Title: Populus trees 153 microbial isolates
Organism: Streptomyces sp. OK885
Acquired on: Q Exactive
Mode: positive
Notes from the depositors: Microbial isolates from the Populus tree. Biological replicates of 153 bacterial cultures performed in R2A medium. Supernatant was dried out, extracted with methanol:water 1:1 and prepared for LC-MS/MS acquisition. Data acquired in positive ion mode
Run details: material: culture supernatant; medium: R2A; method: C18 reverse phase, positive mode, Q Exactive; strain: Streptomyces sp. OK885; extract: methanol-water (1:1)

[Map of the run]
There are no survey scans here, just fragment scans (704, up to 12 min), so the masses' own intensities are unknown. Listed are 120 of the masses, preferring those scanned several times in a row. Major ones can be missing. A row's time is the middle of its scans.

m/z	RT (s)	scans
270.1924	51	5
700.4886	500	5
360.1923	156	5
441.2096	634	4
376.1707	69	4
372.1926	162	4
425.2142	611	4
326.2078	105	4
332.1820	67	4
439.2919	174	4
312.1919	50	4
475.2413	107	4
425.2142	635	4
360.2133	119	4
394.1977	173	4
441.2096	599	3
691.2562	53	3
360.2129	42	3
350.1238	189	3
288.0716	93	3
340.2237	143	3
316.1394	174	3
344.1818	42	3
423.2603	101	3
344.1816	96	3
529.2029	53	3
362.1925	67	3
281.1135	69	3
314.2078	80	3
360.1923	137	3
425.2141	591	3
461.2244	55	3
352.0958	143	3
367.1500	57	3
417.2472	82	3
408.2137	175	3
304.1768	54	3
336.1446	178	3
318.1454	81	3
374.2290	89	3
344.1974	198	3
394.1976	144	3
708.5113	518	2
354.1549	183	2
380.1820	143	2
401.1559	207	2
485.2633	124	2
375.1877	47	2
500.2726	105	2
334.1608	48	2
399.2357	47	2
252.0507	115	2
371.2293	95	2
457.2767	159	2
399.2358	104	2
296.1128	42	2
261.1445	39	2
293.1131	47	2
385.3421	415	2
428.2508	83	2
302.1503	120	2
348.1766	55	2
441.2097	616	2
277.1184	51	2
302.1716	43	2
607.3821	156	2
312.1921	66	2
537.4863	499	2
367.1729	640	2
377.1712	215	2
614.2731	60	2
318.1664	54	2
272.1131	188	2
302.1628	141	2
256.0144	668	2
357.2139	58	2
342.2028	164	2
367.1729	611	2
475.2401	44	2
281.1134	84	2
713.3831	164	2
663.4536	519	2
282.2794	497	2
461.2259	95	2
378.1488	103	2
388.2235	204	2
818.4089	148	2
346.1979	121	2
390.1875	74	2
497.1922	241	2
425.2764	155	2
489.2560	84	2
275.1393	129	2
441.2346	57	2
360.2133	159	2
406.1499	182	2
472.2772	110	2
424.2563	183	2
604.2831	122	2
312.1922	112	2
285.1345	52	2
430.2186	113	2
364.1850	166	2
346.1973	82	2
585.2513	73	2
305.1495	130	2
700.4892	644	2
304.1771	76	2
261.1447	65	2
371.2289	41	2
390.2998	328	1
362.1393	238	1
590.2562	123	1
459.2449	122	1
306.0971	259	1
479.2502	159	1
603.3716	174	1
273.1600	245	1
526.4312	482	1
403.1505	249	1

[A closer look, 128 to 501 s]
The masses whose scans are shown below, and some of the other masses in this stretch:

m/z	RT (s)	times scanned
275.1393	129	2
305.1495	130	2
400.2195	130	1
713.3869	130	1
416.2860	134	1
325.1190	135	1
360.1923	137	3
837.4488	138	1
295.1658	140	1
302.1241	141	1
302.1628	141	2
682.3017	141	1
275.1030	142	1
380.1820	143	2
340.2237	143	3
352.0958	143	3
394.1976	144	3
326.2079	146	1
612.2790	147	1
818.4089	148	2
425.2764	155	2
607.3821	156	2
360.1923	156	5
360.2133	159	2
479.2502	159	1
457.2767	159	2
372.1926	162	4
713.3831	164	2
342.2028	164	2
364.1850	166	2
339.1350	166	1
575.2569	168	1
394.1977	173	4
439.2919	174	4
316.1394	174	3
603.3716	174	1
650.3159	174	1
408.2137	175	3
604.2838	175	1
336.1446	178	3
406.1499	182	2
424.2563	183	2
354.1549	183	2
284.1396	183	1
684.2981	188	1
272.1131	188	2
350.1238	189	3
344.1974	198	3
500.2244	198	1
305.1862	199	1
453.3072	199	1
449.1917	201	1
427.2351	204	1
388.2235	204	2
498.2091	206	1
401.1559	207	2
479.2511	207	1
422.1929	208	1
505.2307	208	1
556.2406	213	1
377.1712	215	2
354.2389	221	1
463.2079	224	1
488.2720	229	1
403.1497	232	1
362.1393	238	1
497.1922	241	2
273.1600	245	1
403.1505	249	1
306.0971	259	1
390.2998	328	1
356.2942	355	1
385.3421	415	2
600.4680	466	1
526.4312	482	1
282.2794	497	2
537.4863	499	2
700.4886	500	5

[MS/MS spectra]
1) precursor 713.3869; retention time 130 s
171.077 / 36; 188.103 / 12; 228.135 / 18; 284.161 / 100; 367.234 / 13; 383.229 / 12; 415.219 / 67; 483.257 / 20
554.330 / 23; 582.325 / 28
Small ions: 171.077 C7H11N2O3+. Candidate ion formulas, none certain: C36H53N6O9+, score 0.09.

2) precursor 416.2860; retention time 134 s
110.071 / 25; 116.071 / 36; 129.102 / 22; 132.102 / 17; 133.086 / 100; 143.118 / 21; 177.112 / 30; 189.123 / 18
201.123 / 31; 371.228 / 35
The ion is C18H42NO9+. (p = 0.91) Class: Organooxygen compounds.

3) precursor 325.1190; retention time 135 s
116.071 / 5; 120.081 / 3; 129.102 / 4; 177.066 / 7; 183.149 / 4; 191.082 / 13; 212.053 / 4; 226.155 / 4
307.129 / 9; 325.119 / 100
Tentative composition C13H22N2NaO4S+. Another ion of the same compound would help confirm this. (p = 0.75)

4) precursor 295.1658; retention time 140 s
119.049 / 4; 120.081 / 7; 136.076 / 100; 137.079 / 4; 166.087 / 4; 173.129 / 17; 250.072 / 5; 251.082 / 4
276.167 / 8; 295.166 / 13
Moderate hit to H-Tyr-Leu-OH, CC(C)CC(NC(=O)C(N)Cc1ccc(O)cc1)C(=O)O; C15H22N2O4 as [M+H]+. The formula is firmer than the structure. Alternative with the same formula: H-Tyr-Ile-OH (CCC(C)C(NC(=O)C(N)Cc1ccc(O)cc1)C(=O)O).

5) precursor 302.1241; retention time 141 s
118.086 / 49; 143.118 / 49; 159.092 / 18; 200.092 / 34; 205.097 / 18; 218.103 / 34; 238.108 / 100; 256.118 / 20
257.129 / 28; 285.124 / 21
Fragment formulas: 238.108 C12H16NO4+, 218.103 C9H16NO5+, 200.092 C9H14NO4+, 118.086 C5H12NO2+. Ion C13H20NO7+, likely [M+H]+ of C13H19NO7; structure open. (p = 0.96) Class: Carboxylic acids and derivatives.

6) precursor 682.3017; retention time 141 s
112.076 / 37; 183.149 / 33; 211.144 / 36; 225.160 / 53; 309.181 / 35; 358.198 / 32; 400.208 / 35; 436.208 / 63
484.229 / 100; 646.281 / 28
Mass differences fit 2 H2O to 646.281, C12H20O10 to 358.198. Small ions: 112.076 C6H10NO+. Candidate ion formulas, none certain: C28H48N3O16+, score 0.17; C32H48N3O11S+, score 0.10.

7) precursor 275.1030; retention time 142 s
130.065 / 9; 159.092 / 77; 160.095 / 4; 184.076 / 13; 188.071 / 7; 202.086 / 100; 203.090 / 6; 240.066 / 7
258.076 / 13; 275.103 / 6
Fragment formulas: 202.086 C12H12NO2+, 184.076 C12H10NO+, 159.092 C10H11N2+. Ion C14H15N2O4+, likely [M+H]+ of C14H14N2O4; structure open. (p = 0.98).
Chance of each structure for C14H14N2O4 [M+H]+: CC1(C(=O)O)NC(C(=O)O)Cc2c1[nH]c1ccccc21 0.31; O=C(O)CC1NC(C(=O)O)Cc2c1[nH]c1ccccc21 (in silico) 0.09; 3-(1H-indol-3-yl)-2-(2-oxopropanoylamino)propanoic acid, CC(=O)C(=O)NC(Cc1c[nH]c2ccccc12)C(=O)O (in silico) 0.03; none of these 0.57

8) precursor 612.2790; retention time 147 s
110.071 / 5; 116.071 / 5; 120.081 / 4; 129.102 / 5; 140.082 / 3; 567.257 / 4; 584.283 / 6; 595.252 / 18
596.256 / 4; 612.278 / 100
Mass differences fit NH3 to 595.252, CO to 584.283, CH3NO to 567.257. Small ions: 140.082 C6H10N3O+, 116.071 C5H10NO2+, 110.071 C5H8N3+. Candidate ion formulas, none certain: C28H42N3O12+, score 0.15.

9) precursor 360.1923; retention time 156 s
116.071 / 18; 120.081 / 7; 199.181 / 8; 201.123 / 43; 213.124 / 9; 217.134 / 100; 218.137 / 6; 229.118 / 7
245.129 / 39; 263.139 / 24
Ion C19H26N3O4+, likely [M+H]+ of C19H25N3O4; structure open. (p = 0.95).
Chance of each structure for C19H25N3O4 [M+H]+: Pro-Phe-Pro, O=C(NC(Cc1ccccc1)C(=O)N1CCCC1C(=O)O)C1CCCN1 0.46; Phe-Pro-Pro, NC(Cc1ccccc1)C(=O)N1CCCC1C(=O)N1CCCC1C(=O)O 0.19; none of these 0.35

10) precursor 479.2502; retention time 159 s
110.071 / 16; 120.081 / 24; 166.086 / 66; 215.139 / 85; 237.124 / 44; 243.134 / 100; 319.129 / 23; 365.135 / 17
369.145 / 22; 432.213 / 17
Ion C23H35N4O7+, likely [M+H]+ of C23H34N4O7; structure open. (p = 0.95)

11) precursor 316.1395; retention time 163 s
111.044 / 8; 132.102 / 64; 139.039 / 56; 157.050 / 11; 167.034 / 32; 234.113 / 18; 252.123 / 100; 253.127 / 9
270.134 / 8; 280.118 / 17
Ion C14H22NO7+, likely [M+H]+ of C14H21NO7; structure open. (p = 0.98) Class: Carboxylic acids and derivatives.

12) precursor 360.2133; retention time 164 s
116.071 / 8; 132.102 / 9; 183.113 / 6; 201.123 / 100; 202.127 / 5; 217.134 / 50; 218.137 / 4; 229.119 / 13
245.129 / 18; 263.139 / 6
Ion C16H30N3O6+, likely [M+H]+ of C16H29N3O6; structure open. (p = 0.99)

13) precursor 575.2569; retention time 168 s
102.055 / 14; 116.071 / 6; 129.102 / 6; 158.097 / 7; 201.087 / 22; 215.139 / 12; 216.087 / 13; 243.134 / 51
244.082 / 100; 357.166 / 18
Small ions: 158.097 C11H12N+, 116.071 C5H10NO2+, 102.055 C4H8NO2+.

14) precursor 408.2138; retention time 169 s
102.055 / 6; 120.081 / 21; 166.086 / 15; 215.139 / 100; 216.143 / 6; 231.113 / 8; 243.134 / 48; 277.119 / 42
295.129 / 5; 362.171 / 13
Ion C20H30N3O6+, likely [M+H]+ of C20H29N3O6; structure open. (p = 0.98)

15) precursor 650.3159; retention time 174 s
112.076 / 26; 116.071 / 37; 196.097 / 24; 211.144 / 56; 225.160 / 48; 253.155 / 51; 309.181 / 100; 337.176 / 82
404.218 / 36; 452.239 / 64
Tentative composition C29H44N7O10+. Another ion of the same compound would help confirm this. (p = 0.53)

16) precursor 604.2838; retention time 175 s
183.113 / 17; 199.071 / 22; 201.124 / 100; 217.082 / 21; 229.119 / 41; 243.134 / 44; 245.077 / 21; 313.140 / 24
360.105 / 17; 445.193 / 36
Ion C25H42N5O12+, likely [M+H]+ of C25H41N5O12; structure open. A better scan would help confirm this. (p = 0.88)

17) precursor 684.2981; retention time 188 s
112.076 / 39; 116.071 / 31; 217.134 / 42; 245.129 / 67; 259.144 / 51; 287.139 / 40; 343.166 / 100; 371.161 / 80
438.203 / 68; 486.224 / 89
Small ions: 116.071 C5H10NO2+, 112.076 C6H10NO+. Candidate ion formulas, none certain: C31H46N3O14+, score 0.55. If right, neutral C31H45N3O14, [M+H]+.

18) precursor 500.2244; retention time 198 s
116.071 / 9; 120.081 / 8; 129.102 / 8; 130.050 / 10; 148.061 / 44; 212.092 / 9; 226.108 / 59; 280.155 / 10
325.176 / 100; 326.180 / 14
Small ions: 148.061 C5H10NO4+, 130.050 C5H8NO3+, 116.071 C5H10NO2+. Candidate ion formulas, none certain: C22H34N3O10+, score 0.20.

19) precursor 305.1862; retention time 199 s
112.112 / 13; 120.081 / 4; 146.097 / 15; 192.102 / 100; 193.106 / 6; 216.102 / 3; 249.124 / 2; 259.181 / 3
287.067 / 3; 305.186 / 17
Ion C17H25N2O3+, likely [M+H]+ of C17H24N2O3; structure open. (p = 0.76) Class: Carboxylic acids and derivatives.

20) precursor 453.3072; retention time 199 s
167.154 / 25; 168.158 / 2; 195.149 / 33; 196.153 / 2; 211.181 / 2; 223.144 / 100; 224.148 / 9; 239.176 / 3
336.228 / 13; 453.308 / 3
Assigned product ions: 223.144 C12H19N2O2+, 195.149 C11H19N2O+, 167.154 C10H19N2+. Ion C23H41N4O5+, likely [M+H]+ of C23H40N4O5; structure open. (p = 0.73)

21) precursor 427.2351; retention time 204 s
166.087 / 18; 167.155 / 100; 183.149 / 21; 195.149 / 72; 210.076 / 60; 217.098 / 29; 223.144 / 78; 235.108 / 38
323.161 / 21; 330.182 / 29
Tentative composition C23H31N4O4+. (p = 0.65)

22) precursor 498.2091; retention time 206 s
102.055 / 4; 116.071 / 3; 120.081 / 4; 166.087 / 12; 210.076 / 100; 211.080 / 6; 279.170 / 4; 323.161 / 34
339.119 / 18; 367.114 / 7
Candidate ion formulas, none certain: C22H32N3O10+, score 0.19.

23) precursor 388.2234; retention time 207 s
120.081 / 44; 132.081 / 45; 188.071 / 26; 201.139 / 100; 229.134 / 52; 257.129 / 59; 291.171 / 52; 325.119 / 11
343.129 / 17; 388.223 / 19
Ion C21H30N3O4+, likely [M+H]+ of C21H29N3O4; structure open. (p = 0.85) Class: Carboxylic acids and derivatives.

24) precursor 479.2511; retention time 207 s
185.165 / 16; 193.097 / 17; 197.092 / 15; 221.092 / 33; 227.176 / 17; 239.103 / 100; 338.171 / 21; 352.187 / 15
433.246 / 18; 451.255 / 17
Mass differences fit CO to 451.255, CH2O2 to 433.246. Tentative composition C23H35N4O7+. Another ion of the same compound would help confirm this. (p = 0.51)

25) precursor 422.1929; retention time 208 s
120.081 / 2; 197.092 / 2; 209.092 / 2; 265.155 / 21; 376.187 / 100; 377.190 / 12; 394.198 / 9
Mass differences fit CH2O2 to 376.187. Candidate ion formulas, none certain: C20H28N3O7+, score 0.80. If right, neutral C20H27N3O7, [M+H]+.

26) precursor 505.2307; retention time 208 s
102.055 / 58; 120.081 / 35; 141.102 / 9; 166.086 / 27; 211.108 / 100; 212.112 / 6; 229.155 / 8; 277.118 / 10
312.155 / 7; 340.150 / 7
Tentative composition C24H33N4O8+. (p = 0.52)

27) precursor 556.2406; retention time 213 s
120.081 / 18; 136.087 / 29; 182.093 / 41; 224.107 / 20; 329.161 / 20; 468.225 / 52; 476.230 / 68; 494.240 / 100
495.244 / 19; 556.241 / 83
Small ions: 136.087 C7H10N3+. Candidate ion formulas, none certain: C27H34N5O8+, score 0.48.

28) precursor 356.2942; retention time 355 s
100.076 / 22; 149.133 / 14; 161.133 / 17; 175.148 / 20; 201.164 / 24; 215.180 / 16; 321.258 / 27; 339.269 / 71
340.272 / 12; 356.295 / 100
Mass differences fit NH3 to 339.269, H2O + NH3 to 321.258. Assigned product ions: 339.269 C24H35O+, 321.258 C24H33+, 201.164 C15H21+. Ion C24H38NO+, likely [M+H-2H2O]+ of C24H41NO3; structure open. (p = 0.74). Class: Steroids and steroid derivatives.
Chance of each structure: CC(CCC(N)=O)C1CCC2C3C(O)CC4CC(O)CCC4(C)C3CCC12C as [M+H-2H2O]+ 0.16; CC(CCC(N)=O)C1CCC2C3CC(O)C4CC(O)CCC4(C)C3CCC12C as [M+H-2H2O]+ (in silico) 0.11; CC(CCC(N)=O)C1CCC2C3=CCC4CC(O)CCC4(C)C3CCC21C as [M+H-H2O]+ 0.10; none of these 0.63

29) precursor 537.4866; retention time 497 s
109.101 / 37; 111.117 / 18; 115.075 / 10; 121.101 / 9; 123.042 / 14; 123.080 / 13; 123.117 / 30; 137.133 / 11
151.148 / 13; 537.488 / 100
Small ions: 151.148 C11H19+, 123.117 C9H15+, 123.080 C8H11O+, 111.117 C8H15+, 109.101 C8H13+. Candidate ion formulas, none certain: C34H65O4+, score 0.20.

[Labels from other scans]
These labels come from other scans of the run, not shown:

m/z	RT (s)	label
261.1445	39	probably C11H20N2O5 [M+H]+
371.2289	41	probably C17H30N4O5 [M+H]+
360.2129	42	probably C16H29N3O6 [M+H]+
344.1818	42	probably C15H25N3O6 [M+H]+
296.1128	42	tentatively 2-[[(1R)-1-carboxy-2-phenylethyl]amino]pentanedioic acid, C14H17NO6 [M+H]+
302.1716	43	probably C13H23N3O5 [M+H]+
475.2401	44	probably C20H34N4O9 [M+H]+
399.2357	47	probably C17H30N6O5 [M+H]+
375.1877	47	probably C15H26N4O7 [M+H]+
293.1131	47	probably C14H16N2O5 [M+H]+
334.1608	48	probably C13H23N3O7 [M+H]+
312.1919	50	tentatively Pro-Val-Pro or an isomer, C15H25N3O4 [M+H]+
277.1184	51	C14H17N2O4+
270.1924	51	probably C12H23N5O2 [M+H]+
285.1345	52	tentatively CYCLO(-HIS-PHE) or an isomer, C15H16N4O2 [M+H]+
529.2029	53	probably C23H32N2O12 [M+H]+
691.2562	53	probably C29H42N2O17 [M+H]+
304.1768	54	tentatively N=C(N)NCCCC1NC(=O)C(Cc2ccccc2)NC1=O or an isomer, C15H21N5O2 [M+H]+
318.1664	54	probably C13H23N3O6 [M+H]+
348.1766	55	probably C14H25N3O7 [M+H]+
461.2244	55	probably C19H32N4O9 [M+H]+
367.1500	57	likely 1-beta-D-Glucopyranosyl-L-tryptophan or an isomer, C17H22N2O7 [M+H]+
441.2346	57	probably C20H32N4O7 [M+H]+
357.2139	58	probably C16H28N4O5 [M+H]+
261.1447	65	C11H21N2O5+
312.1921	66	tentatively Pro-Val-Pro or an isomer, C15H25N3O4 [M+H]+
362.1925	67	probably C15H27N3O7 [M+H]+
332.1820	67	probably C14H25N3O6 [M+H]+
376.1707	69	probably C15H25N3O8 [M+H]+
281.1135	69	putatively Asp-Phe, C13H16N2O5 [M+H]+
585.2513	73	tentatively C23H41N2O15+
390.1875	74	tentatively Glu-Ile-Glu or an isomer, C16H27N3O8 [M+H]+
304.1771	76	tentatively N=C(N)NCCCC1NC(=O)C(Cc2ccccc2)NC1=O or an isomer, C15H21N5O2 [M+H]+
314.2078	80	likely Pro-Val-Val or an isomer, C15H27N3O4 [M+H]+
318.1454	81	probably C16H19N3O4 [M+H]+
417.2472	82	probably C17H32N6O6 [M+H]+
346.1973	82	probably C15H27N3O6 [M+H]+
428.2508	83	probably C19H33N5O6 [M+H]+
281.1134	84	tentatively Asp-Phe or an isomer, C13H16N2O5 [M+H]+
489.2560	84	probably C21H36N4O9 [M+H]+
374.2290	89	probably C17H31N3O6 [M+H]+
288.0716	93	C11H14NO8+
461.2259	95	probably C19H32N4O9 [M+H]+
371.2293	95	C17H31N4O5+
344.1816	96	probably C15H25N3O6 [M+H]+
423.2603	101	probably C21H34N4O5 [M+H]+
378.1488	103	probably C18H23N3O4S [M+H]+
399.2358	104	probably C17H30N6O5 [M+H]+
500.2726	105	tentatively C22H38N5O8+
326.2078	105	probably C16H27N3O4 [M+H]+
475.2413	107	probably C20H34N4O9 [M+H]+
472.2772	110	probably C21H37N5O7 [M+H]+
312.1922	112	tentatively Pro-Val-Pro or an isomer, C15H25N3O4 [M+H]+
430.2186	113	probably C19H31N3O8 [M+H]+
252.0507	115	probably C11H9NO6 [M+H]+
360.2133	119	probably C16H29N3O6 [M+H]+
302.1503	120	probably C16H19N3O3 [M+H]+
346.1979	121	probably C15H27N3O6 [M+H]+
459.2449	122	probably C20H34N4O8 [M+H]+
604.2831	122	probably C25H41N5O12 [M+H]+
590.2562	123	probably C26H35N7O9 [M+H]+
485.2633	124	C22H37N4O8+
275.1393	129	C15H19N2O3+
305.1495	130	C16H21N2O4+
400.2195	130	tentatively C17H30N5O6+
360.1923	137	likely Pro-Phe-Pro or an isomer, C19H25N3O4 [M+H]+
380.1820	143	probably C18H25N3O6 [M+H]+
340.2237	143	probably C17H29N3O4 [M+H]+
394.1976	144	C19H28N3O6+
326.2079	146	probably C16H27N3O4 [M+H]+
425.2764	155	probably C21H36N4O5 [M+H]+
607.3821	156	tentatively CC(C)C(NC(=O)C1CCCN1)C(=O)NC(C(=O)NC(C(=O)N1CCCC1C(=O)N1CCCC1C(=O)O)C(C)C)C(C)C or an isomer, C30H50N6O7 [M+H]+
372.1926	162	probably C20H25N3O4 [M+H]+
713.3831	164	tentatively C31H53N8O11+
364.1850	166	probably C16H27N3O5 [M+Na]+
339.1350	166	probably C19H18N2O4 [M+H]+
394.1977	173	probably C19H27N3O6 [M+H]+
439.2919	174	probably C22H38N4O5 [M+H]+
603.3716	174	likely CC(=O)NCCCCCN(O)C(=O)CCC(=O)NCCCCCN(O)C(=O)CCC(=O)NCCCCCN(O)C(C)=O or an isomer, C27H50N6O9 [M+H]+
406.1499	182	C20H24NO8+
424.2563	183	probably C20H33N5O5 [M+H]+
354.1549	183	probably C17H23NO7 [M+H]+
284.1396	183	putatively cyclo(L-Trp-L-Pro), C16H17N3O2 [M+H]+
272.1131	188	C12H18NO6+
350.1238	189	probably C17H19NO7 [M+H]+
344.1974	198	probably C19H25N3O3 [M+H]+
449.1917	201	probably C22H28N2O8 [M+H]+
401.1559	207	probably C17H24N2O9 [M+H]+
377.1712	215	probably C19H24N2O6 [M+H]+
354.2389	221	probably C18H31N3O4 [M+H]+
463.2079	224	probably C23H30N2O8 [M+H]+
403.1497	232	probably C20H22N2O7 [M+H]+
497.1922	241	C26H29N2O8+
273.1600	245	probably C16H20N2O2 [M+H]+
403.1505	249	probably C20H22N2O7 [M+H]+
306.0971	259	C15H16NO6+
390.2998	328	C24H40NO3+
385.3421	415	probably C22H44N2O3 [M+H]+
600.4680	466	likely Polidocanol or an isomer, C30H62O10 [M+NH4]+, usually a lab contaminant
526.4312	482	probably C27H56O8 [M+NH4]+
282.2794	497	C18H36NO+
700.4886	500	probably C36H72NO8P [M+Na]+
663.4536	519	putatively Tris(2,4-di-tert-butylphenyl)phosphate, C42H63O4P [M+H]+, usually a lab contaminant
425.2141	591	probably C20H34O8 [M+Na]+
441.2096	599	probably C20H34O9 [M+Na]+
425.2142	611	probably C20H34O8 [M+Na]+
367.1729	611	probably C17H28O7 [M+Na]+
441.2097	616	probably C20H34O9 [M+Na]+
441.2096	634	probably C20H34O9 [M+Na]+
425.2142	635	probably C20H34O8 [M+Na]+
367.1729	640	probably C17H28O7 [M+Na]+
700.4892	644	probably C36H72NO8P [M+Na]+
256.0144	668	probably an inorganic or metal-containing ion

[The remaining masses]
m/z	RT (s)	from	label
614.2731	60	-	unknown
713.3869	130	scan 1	unknown
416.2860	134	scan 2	C18H42NO9+
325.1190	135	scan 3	tentatively C13H22N2NaO4S+
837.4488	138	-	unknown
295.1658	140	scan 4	tentatively H-Tyr-Leu-OH or an isomer, C15H22N2O4 [M+H]+
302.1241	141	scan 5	probably C13H19NO7 [M+H]+
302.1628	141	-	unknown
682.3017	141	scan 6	unknown
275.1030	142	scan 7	probably C14H14N2O4 [M+H]+
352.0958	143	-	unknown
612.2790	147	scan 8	unknown
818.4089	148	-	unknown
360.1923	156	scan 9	probably C19H25N3O4 [M+H]+
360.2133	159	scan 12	probably C16H29N3O6 [M+H]+
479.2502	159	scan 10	probably C23H34N4O7 [M+H]+
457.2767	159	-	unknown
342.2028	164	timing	probably [M+H]+ of the molecule that gives 364.1850 (C16H27N3O5)
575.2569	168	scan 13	unknown
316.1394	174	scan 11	probably C14H21NO7 [M+H]+
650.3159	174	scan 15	tentatively C29H44N7O10+
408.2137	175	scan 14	probably C20H29N3O6 [M+H]+
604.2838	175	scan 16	probably C25H41N5O12 [M+H]+
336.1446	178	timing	probably [M+H-H2O]+ of the molecule that gives 354.1549 (C17H23NO7)
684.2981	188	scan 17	unknown
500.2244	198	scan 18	unknown
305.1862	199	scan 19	probably C17H24N2O3 [M+H]+
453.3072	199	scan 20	probably C23H40N4O5 [M+H]+
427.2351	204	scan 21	tentatively C23H31N4O4+
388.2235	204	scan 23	probably C21H29N3O4 [M+H]+
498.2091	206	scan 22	unknown
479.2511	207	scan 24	tentatively C23H35N4O7+
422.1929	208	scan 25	unknown
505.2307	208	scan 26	tentatively C24H33N4O8+
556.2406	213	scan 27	unknown
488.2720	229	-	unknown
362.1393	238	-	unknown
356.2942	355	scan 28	probably C24H41NO3 [M+H-2H2O]+
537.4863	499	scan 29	unknown
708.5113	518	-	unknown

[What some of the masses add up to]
- At 166 s, 2 masses probably come from one molecule, C16H27N3O5: 364.1850 [M+Na]+ and 342.2028 [M+H]+.
- At 183 s, 2 masses probably come from one molecule, C17H23NO7: 354.1549 [M+H]+ and 336.1446 [M+H-H2O]+.